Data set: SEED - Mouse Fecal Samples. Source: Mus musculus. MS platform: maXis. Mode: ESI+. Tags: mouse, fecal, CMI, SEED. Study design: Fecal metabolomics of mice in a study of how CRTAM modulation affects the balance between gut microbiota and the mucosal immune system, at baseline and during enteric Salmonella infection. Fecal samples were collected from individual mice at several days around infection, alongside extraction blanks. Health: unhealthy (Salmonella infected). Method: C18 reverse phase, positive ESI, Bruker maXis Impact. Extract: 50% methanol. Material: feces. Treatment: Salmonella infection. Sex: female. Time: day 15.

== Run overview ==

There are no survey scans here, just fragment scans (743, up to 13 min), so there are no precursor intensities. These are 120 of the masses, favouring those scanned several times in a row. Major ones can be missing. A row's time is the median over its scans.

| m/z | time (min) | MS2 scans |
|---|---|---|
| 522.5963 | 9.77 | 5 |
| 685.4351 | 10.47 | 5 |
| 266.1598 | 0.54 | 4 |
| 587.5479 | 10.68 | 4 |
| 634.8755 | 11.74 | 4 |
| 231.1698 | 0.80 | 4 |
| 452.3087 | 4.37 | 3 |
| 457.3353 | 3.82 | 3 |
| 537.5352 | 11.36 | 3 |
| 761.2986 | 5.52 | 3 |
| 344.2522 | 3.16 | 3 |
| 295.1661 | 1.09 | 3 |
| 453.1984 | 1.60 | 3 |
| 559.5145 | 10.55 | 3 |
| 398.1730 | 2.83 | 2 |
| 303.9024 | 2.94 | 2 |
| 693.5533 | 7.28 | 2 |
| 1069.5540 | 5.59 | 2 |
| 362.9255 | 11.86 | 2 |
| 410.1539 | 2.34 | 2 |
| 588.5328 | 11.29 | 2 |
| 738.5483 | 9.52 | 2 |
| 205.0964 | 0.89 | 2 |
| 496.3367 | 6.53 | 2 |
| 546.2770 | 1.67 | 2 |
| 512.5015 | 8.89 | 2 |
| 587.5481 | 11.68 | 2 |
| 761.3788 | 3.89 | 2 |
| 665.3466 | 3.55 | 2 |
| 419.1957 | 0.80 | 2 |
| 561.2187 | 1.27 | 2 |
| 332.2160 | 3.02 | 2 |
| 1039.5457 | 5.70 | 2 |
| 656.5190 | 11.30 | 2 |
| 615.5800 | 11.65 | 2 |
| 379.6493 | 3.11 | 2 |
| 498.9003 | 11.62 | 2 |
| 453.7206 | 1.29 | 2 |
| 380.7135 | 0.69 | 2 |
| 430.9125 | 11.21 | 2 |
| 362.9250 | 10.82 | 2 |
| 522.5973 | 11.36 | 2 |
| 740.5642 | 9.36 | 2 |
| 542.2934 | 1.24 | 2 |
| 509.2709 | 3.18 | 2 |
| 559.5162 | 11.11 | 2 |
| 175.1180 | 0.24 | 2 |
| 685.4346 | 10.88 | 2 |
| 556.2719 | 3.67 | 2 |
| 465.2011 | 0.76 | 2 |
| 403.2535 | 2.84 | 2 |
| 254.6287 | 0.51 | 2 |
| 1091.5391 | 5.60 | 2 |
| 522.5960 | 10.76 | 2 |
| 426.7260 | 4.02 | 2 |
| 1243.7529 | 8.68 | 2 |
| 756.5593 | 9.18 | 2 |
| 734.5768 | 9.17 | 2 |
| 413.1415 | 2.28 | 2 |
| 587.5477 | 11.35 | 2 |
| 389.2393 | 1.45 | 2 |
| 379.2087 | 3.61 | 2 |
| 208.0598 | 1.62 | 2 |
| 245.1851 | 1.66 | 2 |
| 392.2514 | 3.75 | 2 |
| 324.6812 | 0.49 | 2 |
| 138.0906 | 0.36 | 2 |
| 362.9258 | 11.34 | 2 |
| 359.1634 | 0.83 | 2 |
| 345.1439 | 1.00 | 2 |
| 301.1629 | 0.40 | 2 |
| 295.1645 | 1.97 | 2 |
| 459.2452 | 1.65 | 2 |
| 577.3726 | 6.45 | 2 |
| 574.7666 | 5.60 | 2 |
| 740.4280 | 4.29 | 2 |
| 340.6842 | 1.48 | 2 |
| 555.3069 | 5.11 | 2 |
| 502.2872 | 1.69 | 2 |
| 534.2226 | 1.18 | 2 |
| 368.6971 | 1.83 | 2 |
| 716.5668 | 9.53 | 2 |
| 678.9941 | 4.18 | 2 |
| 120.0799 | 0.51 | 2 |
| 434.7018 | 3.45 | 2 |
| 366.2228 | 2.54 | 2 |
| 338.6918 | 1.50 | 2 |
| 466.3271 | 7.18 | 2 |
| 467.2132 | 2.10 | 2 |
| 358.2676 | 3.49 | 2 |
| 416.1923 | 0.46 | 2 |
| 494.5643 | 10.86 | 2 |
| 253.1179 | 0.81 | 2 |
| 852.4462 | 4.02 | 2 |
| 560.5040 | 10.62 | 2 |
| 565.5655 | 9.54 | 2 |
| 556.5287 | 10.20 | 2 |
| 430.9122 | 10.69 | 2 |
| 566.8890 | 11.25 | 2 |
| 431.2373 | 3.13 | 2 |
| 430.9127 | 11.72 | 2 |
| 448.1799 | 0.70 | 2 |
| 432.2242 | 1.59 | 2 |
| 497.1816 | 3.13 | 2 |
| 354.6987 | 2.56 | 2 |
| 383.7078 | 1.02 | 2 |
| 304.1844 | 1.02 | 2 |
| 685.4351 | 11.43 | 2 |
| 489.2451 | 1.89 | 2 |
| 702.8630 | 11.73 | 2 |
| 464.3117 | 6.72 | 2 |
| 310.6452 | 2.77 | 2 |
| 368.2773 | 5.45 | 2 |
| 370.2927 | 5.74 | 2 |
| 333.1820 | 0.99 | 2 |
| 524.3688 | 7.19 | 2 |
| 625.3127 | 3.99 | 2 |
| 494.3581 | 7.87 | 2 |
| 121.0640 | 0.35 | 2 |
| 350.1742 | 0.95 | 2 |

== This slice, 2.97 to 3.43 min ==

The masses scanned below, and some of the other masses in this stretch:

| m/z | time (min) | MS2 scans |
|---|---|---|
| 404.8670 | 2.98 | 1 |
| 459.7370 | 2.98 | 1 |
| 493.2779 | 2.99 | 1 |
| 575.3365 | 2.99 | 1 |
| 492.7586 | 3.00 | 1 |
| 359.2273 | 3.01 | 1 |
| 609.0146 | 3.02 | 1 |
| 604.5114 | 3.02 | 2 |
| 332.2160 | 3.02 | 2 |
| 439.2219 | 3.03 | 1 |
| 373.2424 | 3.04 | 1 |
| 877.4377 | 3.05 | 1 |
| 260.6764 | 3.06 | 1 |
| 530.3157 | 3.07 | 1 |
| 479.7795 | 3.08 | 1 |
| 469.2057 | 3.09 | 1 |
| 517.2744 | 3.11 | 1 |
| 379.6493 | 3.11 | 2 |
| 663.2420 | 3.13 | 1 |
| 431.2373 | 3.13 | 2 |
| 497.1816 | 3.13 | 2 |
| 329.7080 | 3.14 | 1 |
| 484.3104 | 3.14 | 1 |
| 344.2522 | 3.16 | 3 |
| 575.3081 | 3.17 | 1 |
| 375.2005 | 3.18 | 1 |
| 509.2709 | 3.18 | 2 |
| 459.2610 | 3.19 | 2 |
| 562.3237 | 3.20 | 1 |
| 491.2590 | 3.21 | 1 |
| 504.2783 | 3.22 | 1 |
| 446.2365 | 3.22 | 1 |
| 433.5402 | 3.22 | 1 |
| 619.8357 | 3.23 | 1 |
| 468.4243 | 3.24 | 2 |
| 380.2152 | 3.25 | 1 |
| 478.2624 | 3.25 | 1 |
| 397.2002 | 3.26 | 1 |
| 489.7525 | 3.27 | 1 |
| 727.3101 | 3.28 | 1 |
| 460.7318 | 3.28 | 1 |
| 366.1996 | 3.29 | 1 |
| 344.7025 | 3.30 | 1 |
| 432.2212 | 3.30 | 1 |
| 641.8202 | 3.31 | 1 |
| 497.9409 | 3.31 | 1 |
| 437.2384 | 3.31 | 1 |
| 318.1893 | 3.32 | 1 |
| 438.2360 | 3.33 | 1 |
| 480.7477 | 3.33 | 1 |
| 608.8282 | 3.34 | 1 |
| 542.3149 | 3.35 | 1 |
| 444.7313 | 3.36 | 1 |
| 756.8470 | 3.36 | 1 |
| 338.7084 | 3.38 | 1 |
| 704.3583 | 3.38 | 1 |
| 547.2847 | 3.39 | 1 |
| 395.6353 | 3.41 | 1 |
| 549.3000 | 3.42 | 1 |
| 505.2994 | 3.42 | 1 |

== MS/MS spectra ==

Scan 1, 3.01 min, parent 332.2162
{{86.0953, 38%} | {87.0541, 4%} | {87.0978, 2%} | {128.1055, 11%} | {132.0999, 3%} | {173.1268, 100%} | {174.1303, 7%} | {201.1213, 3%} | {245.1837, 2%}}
C15H30N3O5+; most likely C15H29N3O5 as [M+H]+. No structure assigned. Confidence 0.99. Class: Carboxylic acids and derivatives.
Possible structures for C15H29N3O5 [M+H]+ (probability):
- 0.16 Ser-Ile-Ile, CCC(C)C(NC(=O)C(NC(=O)C(N)CO)C(C)CC)C(=O)O
- 0.10 Ser-Ile-Leu, CCC(C)C(NC(=O)C(N)CO)C(=O)NC(CC(C)C)C(=O)O
- 0.04 Ser-Leu-Leu, CC(C)CC(NC(=O)C(CC(C)C)NC(=O)C(N)CO)C(=O)O
- 0.04 Ser-Leu-Ile, CCC(C)C(NC(=O)C(CC(C)C)NC(=O)C(N)CO)C(=O)O
- 0.66 none of these
Peak formulas, by exact mass:
- 86.0953 C5H12N+
- 128.1055 C7H14NO+
- 173.1268 C8H17N2O2+

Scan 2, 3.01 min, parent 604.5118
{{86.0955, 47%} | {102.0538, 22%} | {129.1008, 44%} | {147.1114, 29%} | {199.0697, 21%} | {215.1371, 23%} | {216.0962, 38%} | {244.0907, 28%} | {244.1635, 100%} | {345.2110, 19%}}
Small ions: 147.1114 C6H15N2O2+, 102.0538 C4H8NO2+, 86.0955 C5H12N+. Commonly read as 86.0955 (leucine or isoleucine immonium), though other structures fit. Formula: undetermined. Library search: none.

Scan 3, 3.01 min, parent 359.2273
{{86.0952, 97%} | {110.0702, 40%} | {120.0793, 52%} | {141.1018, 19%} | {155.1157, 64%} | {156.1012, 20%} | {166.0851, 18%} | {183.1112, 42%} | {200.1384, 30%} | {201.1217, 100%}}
[M+H]+ of C16H30N4O5; a weak lead is Asn-Ile-Leu, CCC(C)C(NC(=O)C(N)CC(N)=O)C(=O)NC(CC(C)C)C(=O)O or something close to it. Confidence 0.50.
Peak formulas, by exact mass:
- 86.0952 C5H12N+
- 110.0702 C5H8N3+
- 141.1018 C7H13N2O+
- 155.1157 C8H15N2O+
- 156.1012 C8H14NO2+
- 166.0851 C9H12NO2+
- 183.1112 C9H15N2O2+
- 200.1384 C9H18N3O2+
- 201.1217 C9H17N2O3+

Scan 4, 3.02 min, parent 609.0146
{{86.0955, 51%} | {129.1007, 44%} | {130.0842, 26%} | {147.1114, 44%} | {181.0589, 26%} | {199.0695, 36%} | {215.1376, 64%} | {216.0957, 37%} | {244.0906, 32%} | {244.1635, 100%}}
Small ions: 147.1114 C6H15N2O2+, 86.0955 C5H12N+. Commonly read as 86.0955 (leucine or isoleucine immonium), though other structures fit. Formula: undetermined. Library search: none.

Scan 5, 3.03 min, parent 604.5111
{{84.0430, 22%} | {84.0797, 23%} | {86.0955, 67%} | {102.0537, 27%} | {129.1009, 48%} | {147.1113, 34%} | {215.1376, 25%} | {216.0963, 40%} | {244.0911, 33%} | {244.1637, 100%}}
Small ions: 147.1113 C6H15N2O2+, 102.0537 C4H8NO2+, 86.0955 C5H12N+, 84.0797 C5H10N+. Commonly read as 86.0955 (leucine or isoleucine immonium), 84.0797 (lysine or pipecolate immonium), though other structures fit. Formula: undetermined. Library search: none.

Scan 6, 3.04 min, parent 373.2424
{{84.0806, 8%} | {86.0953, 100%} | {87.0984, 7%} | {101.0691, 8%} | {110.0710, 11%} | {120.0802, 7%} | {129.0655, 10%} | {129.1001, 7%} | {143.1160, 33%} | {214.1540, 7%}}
C17H33N4O5+; most likely C17H32N4O5 as [M+H]+. No structure assigned. Confidence 0.92.
Peak formulas, by exact mass:
- 84.0806 C5H10N+
- 86.0953 C5H12N+
- 101.0691 C4H9N2O+
- 110.0710 C5H8N3+
- 129.0655 C5H9N2O2+
- 129.1001 C6H13N2O+
- 143.1160 C7H15N2O+
- 214.1540 C10H20N3O2+

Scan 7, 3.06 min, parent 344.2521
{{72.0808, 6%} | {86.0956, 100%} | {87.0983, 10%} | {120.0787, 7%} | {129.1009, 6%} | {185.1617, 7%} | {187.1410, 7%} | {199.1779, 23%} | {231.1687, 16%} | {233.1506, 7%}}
[M+H]+ of C17H33N3O4; a weak lead is Leu-Ile-Val, CCC(C)C(NC(=O)C(N)CC(C)C)C(=O)NC(C(=O)O)C(C)C or something close to it. Confidence 0.51.
Peak formulas, by exact mass:
- 72.0808 C4H10N+
- 86.0956 C5H12N+
- 129.1009 C6H13N2O+
- 199.1779 C11H23N2O+
- 231.1687 C11H23N2O3+
- 233.1506 C15H21O2+

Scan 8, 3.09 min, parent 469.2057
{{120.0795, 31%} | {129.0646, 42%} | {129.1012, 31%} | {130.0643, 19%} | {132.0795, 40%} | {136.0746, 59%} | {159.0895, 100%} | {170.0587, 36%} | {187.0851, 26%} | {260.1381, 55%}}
[M+H]+ of C24H28N4O6; a weak lead is CC(O)C(N)C(=O)NC(Cc1c[nH]c2ccccc12)C(=O)NC(Cc1ccc(O)cc1)C(=O)O or something close to it. Confidence 0.65. Class: Polypeptides.
Peak formulas, by exact mass:
- 129.0646 C5H9N2O2+
- 129.1012 C6H13N2O+
- 130.0643 C9H8N+
- 132.0795 C9H10N+
- 136.0746 C8H10NO+
- 159.0895 C10H11N2+
- 170.0587 C11H8NO+
- 187.0851 C11H11N2O+
- 260.1381 C14H18N3O2+

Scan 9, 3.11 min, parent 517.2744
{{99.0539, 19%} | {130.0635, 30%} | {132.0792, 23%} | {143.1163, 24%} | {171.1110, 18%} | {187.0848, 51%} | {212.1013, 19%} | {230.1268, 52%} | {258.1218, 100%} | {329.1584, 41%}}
C25H37N6O6+; most likely C25H36N6O6 as [M+H]+. No structure assigned. Confidence 0.96. Class: Polypeptides.
Possible structures for C25H36N6O6 [M+H]+ (probability):
- 0.10 CC(N)C(=O)NC(Cc1c[nH]c2ccccc12)C(=O)NC(C)C(=O)NC(C(=O)NC(C)C(=O)O)C(C)C (in silico)
- 0.90 none of these
Peak formulas, by exact mass:
- 99.0539 C4H7N2O+
- 130.0635 C9H8N+
- 132.0792 C9H10N+
- 143.1163 C7H15N2O+
- 171.1110 C8H15N2O2+
- 187.0848 C11H11N2O+
- 212.1013 C9H14N3O3+
- 230.1268 C13H16N3O+
- 258.1218 C14H16N3O2+
- 329.1584 C17H21N4O3+

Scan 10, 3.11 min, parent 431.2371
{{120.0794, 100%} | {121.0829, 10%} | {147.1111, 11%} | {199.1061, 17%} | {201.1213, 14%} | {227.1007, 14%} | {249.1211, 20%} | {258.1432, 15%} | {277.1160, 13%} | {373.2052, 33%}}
Small ions: 147.1111 C6H15N2O2+. Ranked ion formulas (unconfirmed): C19H32N6NaO4+ 0.27. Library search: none.

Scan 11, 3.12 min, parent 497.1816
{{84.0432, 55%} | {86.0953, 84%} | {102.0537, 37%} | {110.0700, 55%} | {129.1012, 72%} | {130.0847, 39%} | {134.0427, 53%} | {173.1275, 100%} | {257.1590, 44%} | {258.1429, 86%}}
Small ions: 110.0700 C5H8N3+, 102.0537 C4H8NO2+, 86.0953 C5H12N+, 84.0432 C4H6NO+. Commonly read as 110.0700 (histidine immonium), 86.0953 (leucine or isoleucine immonium), 84.0432 (glutamate or glutamine fragment), though other structures fit. Formula: undetermined. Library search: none.

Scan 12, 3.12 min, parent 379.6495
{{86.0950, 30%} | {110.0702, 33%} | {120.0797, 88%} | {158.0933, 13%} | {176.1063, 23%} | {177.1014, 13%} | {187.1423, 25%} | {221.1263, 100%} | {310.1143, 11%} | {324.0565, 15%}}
Small ions: 86.0950 C5H12N+. Commonly read as 86.0950 (leucine or isoleucine immonium), though other structures fit. Formula: undetermined. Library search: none.

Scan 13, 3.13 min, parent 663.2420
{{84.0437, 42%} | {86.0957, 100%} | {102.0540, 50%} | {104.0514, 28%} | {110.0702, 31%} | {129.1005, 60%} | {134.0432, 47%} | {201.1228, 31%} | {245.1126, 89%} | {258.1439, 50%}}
Small ions: 102.0540 C4H8NO2+, 86.0957 C5H12N+, 84.0437 C4H6NO+. Commonly read as 86.0957 (leucine or isoleucine immonium), 84.0437 (glutamate or glutamine fragment), though other structures fit. Formula: undetermined. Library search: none.

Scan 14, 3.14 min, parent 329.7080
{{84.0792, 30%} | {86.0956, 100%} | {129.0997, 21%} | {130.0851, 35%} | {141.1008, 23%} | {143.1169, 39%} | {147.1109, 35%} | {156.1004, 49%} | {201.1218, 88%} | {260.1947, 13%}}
Small ions: 86.0956 C5H12N+, 84.0792 C5H10N+. Commonly read as 86.0956 (leucine or isoleucine immonium), 84.0792 (lysine or pipecolate immonium), though other structures fit. Formula: undetermined. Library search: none.

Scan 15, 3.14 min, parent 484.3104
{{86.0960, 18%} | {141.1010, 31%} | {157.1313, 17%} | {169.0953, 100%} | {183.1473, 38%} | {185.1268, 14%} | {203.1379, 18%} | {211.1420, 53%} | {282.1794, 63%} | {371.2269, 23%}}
C23H42N5O6+; most likely C23H41N5O6 as [M+H]+. No structure assigned. Confidence 0.96. Class: Polypeptides.
Possible structures for C23H41N5O6 [M+H]+ (probability):
- 0.09 CCC(C)C(N)C(=O)N1CCCC1C(=O)NC(C)C(=O)NC(C(=O)NC(C)C(=O)O)C(C)CC (in silico)
- 0.03 CCC(C)C(NC(=O)C(C)NC(=O)C1CCCN1C(=O)C(N)CC(C)C)C(=O)NC(C)C(=O)O (in silico)
- 0.88 none of these
Peak formulas, by exact mass:
- 86.0960 C5H12N+
- 141.1010 C7H13N2O+
- 169.0953 C8H13N2O2+
- 183.1473 C10H19N2O+
- 185.1268 C9H17N2O2+
- 203.1379 C9H19N2O3+
- 211.1420 C11H19N2O2+
- 282.1794 C14H24N3O3+
- 371.2269 C17H31N4O5+

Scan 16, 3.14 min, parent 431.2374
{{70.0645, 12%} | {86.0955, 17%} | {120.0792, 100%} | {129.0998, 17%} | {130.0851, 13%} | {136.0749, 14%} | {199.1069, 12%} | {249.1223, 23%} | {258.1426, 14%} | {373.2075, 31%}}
Small ions: 86.0955 C5H12N+, 70.0645 C4H8N+. Commonly read as 86.0955 (leucine or isoleucine immonium), though other structures fit. Formula: undetermined. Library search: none.

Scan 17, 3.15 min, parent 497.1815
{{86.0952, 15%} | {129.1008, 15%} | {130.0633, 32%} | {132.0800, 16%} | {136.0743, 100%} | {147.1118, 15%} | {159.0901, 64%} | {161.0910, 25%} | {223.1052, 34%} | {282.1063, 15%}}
Small ions: 159.0901 C10H11N2+, 132.0800 C9H10N+, 86.0952 C5H12N+. Commonly read as 159.0901 (tryptophan immonium), 86.0952 (leucine or isoleucine immonium), though other structures fit. Formula: undetermined. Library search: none.

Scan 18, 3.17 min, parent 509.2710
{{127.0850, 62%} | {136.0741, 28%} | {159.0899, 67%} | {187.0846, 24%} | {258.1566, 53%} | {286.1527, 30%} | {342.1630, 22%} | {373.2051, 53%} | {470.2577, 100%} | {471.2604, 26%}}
Small ions: 159.0899 C10H11N2+. Commonly read as 159.0899 (tryptophan immonium), though other structures fit. Formula: undetermined. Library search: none.

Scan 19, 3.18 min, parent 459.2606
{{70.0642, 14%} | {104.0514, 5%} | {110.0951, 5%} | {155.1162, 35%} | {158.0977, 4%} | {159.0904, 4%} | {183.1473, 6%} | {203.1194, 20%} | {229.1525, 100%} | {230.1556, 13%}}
Ion formula C21H39N4O5S+; adduct and structure open. Confidence 0.98.
Peak formulas, by exact mass:
- 70.0642 C4H8N+
- 104.0514 C4H10NS+
- 110.0951 C7H12N+
- 155.1162 C8H15N2O+
- 158.0977 C8H16NS+
- 183.1473 C10H19N2O+
- 203.1194 C9H19N2OS+
- 229.1525 C11H21N2O3+

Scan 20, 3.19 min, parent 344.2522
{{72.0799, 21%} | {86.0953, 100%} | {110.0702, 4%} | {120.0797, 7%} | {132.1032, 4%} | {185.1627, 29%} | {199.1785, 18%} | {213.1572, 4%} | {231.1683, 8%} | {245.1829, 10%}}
[M+H]+ of C17H33N3O4; a weak lead is Leu-Ile-Val, CCC(C)C(NC(=O)C(N)CC(C)C)C(=O)NC(C(=O)O)C(C)C or something close to it. Confidence 0.51.
Peak formulas, by exact mass:
- 72.0799 C4H10N+
- 86.0953 C5H12N+
- 110.0702 C5H8N3+
- 185.1627 C10H21N2O+
- 199.1785 C11H23N2O+
- 231.1683 C11H23N2O3+
- 245.1829 C12H25N2O3+

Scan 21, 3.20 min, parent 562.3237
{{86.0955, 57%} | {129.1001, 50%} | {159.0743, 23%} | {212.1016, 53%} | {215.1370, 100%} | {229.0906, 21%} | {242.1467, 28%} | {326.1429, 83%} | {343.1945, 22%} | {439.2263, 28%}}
Small ions: 86.0955 C5H12N+. Commonly read as 86.0955 (leucine or isoleucine immonium), though other structures fit. Formula: undetermined. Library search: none.

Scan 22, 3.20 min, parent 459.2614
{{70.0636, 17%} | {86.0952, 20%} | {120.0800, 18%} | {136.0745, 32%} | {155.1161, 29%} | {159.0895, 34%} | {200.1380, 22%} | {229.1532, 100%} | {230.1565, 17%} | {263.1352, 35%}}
C21H39N4O5S+; most likely C21H38N4O5S as [M+H]+. No structure assigned. Confidence 0.75.
Peak formulas, by exact mass:
- 70.0636 C4H8N+
- 86.0952 C5H12N+
- 136.0745 C8H10NO+
- 155.1161 C8H15N2O+
- 159.0895 C10H11N2+
- 200.1380 C9H18N3O2+
- 229.1532 C11H21N2O3+
- 263.1352 C14H19N2O3+

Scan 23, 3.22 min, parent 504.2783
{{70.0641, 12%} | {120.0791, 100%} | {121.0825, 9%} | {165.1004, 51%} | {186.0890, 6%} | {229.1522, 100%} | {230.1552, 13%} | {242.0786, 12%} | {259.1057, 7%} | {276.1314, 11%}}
C25H38N5O6+; most likely C25H37N5O6 as [M+H]+. No structure assigned. Confidence 0.97.
Peak formulas, by exact mass:
- 70.0641 C4H8N+
- 165.1004 C9H13N2O+
- 186.0890 C12H12NO+
- 229.1522 C11H21N2O3+
- 242.0786 C14H12NO3+
- 259.1057 C14H15N2O3+
- 276.1314 C14H18N3O3+

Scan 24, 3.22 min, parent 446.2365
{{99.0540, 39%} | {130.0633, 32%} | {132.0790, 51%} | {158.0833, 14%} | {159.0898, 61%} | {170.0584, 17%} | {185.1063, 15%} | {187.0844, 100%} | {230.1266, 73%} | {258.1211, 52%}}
C22H32N5O5+; most likely C22H31N5O5 as [M+H]+. No structure assigned. Confidence 0.99. Class: Polypeptides.
Possible structures for C22H31N5O5 [M+H]+ (probability):
- 0.21 CC(N)C(=O)NC(Cc1c[nH]c2ccccc12)C(=O)NC(C)C(=O)NC(C(=O)O)C(C)C (in silico)
- 0.79 none of these
Peak formulas, by exact mass:
- 99.0540 C4H7N2O+
- 130.0633 C9H8N+
- 132.0790 C9H10N+
- 158.0833 C10H10N2+•
- 159.0898 C10H11N2+
- 170.0584 C11H8NO+
- 185.1063 C12H13N2+
- 187.0844 C11H11N2O+
- 230.1266 C13H16N3O+
- 258.1211 C14H16N3O2+

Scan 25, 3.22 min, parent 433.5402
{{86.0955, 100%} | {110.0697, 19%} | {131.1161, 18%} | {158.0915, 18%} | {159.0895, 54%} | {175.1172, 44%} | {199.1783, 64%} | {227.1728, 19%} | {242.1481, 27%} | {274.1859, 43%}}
Small ions: 86.0955 C5H12N+. Commonly read as 86.0955 (leucine or isoleucine immonium), though other structures fit. Formula: undetermined. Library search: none.

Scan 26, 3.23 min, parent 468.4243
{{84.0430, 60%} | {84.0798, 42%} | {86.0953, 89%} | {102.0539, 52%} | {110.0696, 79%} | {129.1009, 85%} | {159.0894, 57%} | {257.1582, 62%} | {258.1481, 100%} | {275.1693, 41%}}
Small ions: 102.0539 C4H8NO2+, 86.0953 C5H12N+, 84.0798 C5H10N+. Commonly read as 86.0953 (leucine or isoleucine immonium), 84.0798 (lysine or pipecolate immonium), though other structures fit. Formula: undetermined. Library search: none.

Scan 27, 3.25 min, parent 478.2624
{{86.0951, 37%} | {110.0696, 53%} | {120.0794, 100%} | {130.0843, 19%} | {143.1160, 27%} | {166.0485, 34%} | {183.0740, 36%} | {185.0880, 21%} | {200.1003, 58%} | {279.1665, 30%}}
Small ions: 86.0951 C5H12N+. Commonly read as 86.0951 (leucine or isoleucine immonium), though other structures fit. Formula: undetermined. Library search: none.

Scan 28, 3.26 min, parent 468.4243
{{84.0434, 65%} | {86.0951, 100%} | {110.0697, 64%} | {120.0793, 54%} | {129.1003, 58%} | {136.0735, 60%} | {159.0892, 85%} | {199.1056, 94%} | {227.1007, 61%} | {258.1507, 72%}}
Small ions: 86.0951 C5H12N+, 84.0434 C4H6NO+. Commonly read as 86.0951 (leucine or isoleucine immonium), 84.0434 (glutamate or glutamine fragment), though other structures fit. Formula: undetermined. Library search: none.

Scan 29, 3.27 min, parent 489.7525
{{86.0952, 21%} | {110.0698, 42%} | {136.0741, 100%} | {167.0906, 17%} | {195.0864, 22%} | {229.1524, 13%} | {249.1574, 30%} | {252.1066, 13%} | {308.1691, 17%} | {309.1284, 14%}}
Small ions: 110.0698 C5H8N3+, 86.0952 C5H12N+. Commonly read as 110.0698 (histidine immonium), 86.0952 (leucine or isoleucine immonium), though other structures fit. Formula: undetermined. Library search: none.

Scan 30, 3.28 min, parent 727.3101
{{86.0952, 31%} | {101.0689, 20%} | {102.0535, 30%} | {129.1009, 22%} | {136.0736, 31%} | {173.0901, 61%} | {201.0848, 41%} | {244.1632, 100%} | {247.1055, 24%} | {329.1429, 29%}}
Small ions: 102.0535 C4H8NO2+, 86.0952 C5H12N+. Commonly read as 86.0952 (leucine or isoleucine immonium), though other structures fit. Formula: undetermined. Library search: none.

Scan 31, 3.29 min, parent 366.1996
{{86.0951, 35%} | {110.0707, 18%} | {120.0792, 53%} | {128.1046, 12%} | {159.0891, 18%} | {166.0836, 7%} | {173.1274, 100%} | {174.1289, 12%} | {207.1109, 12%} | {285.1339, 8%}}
[M+H]+ of C18H27N3O5; a weak lead is Ser-Leu-Phe, CC(C)CC(NC(=O)C(N)CO)C(=O)NC(Cc1ccccc1)C(=O)O or something close to it. Confidence 0.52. Class: Polypeptides.
Possible structures for C18H27N3O5 [M+H]+ (probability):
- 0.25 Ser-Leu-Phe, CC(C)CC(NC(=O)C(N)CO)C(=O)NC(Cc1ccccc1)C(=O)O
- 0.07 Ser-Ile-Phe, CCC(C)C(NC(=O)C(N)CO)C(=O)NC(Cc1ccccc1)C(=O)O
- 0.68 none of these
Peak formulas, by exact mass:
- 86.0951 C5H12N+
- 110.0707 C5H8N3+
- 173.1274 C8H17N2O2+
- 207.1109 C11H15N2O2+

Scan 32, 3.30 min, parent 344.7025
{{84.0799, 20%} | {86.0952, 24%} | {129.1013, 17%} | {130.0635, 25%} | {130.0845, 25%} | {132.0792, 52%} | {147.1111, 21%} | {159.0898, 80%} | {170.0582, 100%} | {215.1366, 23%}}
Small ions: 132.0792 C9H10N+, 130.0635 C9H8N+, 86.0952 C5H12N+, 84.0799 C5H10N+. Commonly read as 130.0635 (indole methylene), 86.0952 (leucine or isoleucine immonium), 84.0799 (lysine or pipecolate immonium), though other structures fit. Formula: undetermined. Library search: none.

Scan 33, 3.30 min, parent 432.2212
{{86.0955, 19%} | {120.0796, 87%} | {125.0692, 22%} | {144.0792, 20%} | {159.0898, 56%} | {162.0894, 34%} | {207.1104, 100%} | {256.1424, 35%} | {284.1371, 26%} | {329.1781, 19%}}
Small ions: 159.0898 C10H11N2+, 144.0792 C10H10N+, 86.0955 C5H12N+. Commonly read as 159.0898 (tryptophan immonium), 86.0955 (leucine or isoleucine immonium), though other structures fit. Formula: undetermined. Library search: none.

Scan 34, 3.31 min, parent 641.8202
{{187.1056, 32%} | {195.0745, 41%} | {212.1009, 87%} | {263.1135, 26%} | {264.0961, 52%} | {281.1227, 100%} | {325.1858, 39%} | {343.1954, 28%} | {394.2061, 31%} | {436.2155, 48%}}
Formula: undetermined. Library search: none.

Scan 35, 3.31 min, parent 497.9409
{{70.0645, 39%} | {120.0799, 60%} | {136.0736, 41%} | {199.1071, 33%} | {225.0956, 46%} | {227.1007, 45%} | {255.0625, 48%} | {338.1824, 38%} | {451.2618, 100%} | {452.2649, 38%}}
Small ions: 70.0645 C4H8N+. Commonly read as 70.0645 (proline immonium), though other structures fit. Formula: undetermined. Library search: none.

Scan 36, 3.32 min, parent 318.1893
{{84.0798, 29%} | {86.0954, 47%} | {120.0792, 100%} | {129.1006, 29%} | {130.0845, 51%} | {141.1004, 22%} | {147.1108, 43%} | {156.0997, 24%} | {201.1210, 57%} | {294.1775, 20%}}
Best ion formula, uncertain: C15H28NO6+. The call may need more than this one scan. Confidence 0.56.
Peak formulas, by exact mass:
- 84.0798 C5H10N+
- 86.0954 C5H12N+
- 130.0845 C6H12NO2+
- 156.0997 C8H14NO2+

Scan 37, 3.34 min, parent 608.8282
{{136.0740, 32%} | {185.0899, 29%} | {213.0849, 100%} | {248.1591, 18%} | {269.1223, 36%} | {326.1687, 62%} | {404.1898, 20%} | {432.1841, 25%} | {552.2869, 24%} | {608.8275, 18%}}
Formula: undetermined. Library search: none.

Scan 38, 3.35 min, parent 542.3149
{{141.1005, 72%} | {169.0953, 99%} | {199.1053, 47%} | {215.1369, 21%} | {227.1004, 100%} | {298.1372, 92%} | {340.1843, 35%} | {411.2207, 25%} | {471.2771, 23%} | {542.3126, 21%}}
C25H44N5O8+; most likely C25H43N5O8 as [M+H]+. No structure assigned. Confidence 0.99. Class: Polypeptides.
Possible structures for C25H43N5O8 [M+H]+ (probability):
- 0.07 CCC(C)C(NC(=O)C(NC(=O)C(CCC(=O)O)NC(=O)C1CCCN1C(=O)C(C)N)C(C)CC)C(=O)O (in silico)
- 0.04 CCC(C)C(NC(=O)C(CCC(=O)O)NC(=O)C1CCCN1C(=O)C(C)N)C(=O)NC(CC(C)C)C(=O)O (in silico)
- 0.89 none of these
Peak formulas, by exact mass:
- 141.1005 C7H13N2O+
- 169.0953 C8H13N2O2+
- 199.1053 C9H15N2O3+
- 215.1369 C10H19N2O3+
- 227.1004 C10H15N2O4+
- 298.1372 C13H20N3O5+
- 340.1843 C16H26N3O5+
- 411.2207 C19H31N4O6+
- 471.2771 C22H39N4O7+
- 542.3126 C25H44N5O8+ (precursor)

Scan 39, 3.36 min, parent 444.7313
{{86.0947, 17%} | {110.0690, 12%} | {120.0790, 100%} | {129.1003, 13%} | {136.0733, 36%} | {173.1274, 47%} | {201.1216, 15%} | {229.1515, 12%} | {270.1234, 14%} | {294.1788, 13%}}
Small ions: 86.0947 C5H12N+. Commonly read as 86.0947 (leucine or isoleucine immonium), though other structures fit. Formula: undetermined. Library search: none.

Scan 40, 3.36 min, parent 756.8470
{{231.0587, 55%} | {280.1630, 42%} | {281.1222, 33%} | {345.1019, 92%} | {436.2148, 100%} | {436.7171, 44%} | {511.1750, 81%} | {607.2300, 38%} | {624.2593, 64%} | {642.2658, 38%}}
Formula: undetermined. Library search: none.

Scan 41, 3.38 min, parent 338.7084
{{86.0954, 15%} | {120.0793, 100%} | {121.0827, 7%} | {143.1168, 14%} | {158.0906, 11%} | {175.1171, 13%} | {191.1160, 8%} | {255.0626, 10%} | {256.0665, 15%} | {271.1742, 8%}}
Small ions: 86.0954 C5H12N+. Commonly read as 86.0954 (leucine or isoleucine immonium), though other structures fit. Formula: undetermined. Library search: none.

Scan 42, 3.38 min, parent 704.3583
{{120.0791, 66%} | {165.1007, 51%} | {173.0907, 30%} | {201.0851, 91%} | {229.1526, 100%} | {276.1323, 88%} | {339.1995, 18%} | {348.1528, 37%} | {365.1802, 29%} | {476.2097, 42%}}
C33H50N7O10+; most likely C33H49N7O10 as [M+H]+. No structure assigned. Confidence 0.97. Class: Polypeptides.
Peak formulas, by exact mass:
- 165.1007 C9H13N2O+
- 173.0907 C7H13N2O3+
- 201.0851 C8H13N2O4+
- 229.1526 C11H21N2O3+
- 276.1323 C14H18N3O3+

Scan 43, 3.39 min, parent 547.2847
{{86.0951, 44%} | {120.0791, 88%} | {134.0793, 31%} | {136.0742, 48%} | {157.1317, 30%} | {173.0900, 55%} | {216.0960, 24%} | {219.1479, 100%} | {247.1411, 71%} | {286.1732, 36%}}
Best ion formula, uncertain: C26H39N6O7+. The call may need more than this one scan. Confidence 0.66.
Peak formulas, by exact mass:
- 86.0951 C5H12N+
- 134.0793 C5H12NO3+
- 136.0742 C8H10NO+
- 157.1317 C8H17N2O+
- 173.0900 C7H13N2O3+
- 216.0960 C8H14N3O4+
- 219.1479 C13H19N2O+
- 247.1411 C14H19N2O2+
- 286.1732 C13H24N3O4+

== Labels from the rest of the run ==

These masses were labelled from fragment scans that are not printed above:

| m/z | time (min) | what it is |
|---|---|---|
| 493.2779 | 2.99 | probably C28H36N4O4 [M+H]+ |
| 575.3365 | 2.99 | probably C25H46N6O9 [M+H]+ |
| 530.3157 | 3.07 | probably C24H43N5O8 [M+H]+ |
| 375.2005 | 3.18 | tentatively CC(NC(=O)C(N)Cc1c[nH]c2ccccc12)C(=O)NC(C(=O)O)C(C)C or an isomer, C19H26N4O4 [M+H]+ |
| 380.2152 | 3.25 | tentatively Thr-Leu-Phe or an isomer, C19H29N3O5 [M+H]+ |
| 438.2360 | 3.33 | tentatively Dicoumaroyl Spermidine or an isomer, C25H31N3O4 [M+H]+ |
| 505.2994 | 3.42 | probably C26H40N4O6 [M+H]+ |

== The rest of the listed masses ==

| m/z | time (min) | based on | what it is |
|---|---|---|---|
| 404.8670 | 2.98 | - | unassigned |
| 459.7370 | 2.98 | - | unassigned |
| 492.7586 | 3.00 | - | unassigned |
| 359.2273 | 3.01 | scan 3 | tentatively Asn-Ile-Leu or an isomer, C16H30N4O5 [M+H]+ |
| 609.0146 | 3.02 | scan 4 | unassigned |
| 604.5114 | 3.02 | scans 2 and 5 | unassigned |
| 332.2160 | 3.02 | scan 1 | probably C15H29N3O5 [M+H]+ |
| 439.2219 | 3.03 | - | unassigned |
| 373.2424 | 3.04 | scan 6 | probably C17H32N4O5 [M+H]+ |
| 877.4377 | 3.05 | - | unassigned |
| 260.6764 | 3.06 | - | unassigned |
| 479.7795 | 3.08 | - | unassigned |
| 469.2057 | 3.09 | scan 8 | tentatively CC(O)C(N)C(=O)NC(Cc1c[nH]c2ccccc12)C(=O)NC(Cc1ccc(O)cc1)C(=O)O or an isomer, C24H28N4O6 [M+H]+ |
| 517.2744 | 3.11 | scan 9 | probably C25H36N6O6 [M+H]+ |
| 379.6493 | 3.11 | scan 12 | unassigned |
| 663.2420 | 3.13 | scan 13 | unassigned |
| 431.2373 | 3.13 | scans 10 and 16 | unassigned |
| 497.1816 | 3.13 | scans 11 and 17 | unassigned |
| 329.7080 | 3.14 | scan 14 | unassigned |
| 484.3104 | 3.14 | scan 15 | probably C23H41N5O6 [M+H]+ |
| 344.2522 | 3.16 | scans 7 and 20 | tentatively Leu-Ile-Val or an isomer, C17H33N3O4 [M+H]+ |
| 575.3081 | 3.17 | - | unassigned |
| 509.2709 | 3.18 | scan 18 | unassigned |
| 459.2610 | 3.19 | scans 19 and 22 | probably C21H38N4O5S [M+H]+ |
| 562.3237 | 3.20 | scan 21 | unassigned |
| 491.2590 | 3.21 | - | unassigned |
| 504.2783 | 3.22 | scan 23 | probably C25H37N5O6 [M+H]+ |
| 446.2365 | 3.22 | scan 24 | probably C22H31N5O5 [M+H]+ |
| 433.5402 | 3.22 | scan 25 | unassigned |
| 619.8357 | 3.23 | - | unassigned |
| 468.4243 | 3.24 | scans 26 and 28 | unassigned |
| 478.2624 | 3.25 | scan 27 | unassigned |
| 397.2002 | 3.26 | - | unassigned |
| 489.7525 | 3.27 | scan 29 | unassigned |
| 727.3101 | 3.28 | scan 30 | unassigned |
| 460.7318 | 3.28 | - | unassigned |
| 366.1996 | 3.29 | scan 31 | tentatively Ser-Leu-Phe or an isomer, C18H27N3O5 [M+H]+ |
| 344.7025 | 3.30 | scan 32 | unassigned |
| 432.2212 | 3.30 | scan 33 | unassigned |
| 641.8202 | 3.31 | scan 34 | unassigned |
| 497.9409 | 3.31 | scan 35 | unassigned |
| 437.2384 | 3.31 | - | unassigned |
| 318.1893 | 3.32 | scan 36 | tentatively C15H28NO6+ |
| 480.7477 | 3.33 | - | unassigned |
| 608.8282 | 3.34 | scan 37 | unassigned |
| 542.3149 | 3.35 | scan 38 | probably C25H43N5O8 [M+H]+ |
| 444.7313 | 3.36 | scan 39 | unassigned |
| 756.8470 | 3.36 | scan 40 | unassigned |
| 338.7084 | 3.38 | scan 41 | unassigned |
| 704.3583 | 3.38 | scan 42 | probably C33H49N7O10 [M+H]+ |
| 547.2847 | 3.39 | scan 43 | tentatively C26H39N6O7+ |
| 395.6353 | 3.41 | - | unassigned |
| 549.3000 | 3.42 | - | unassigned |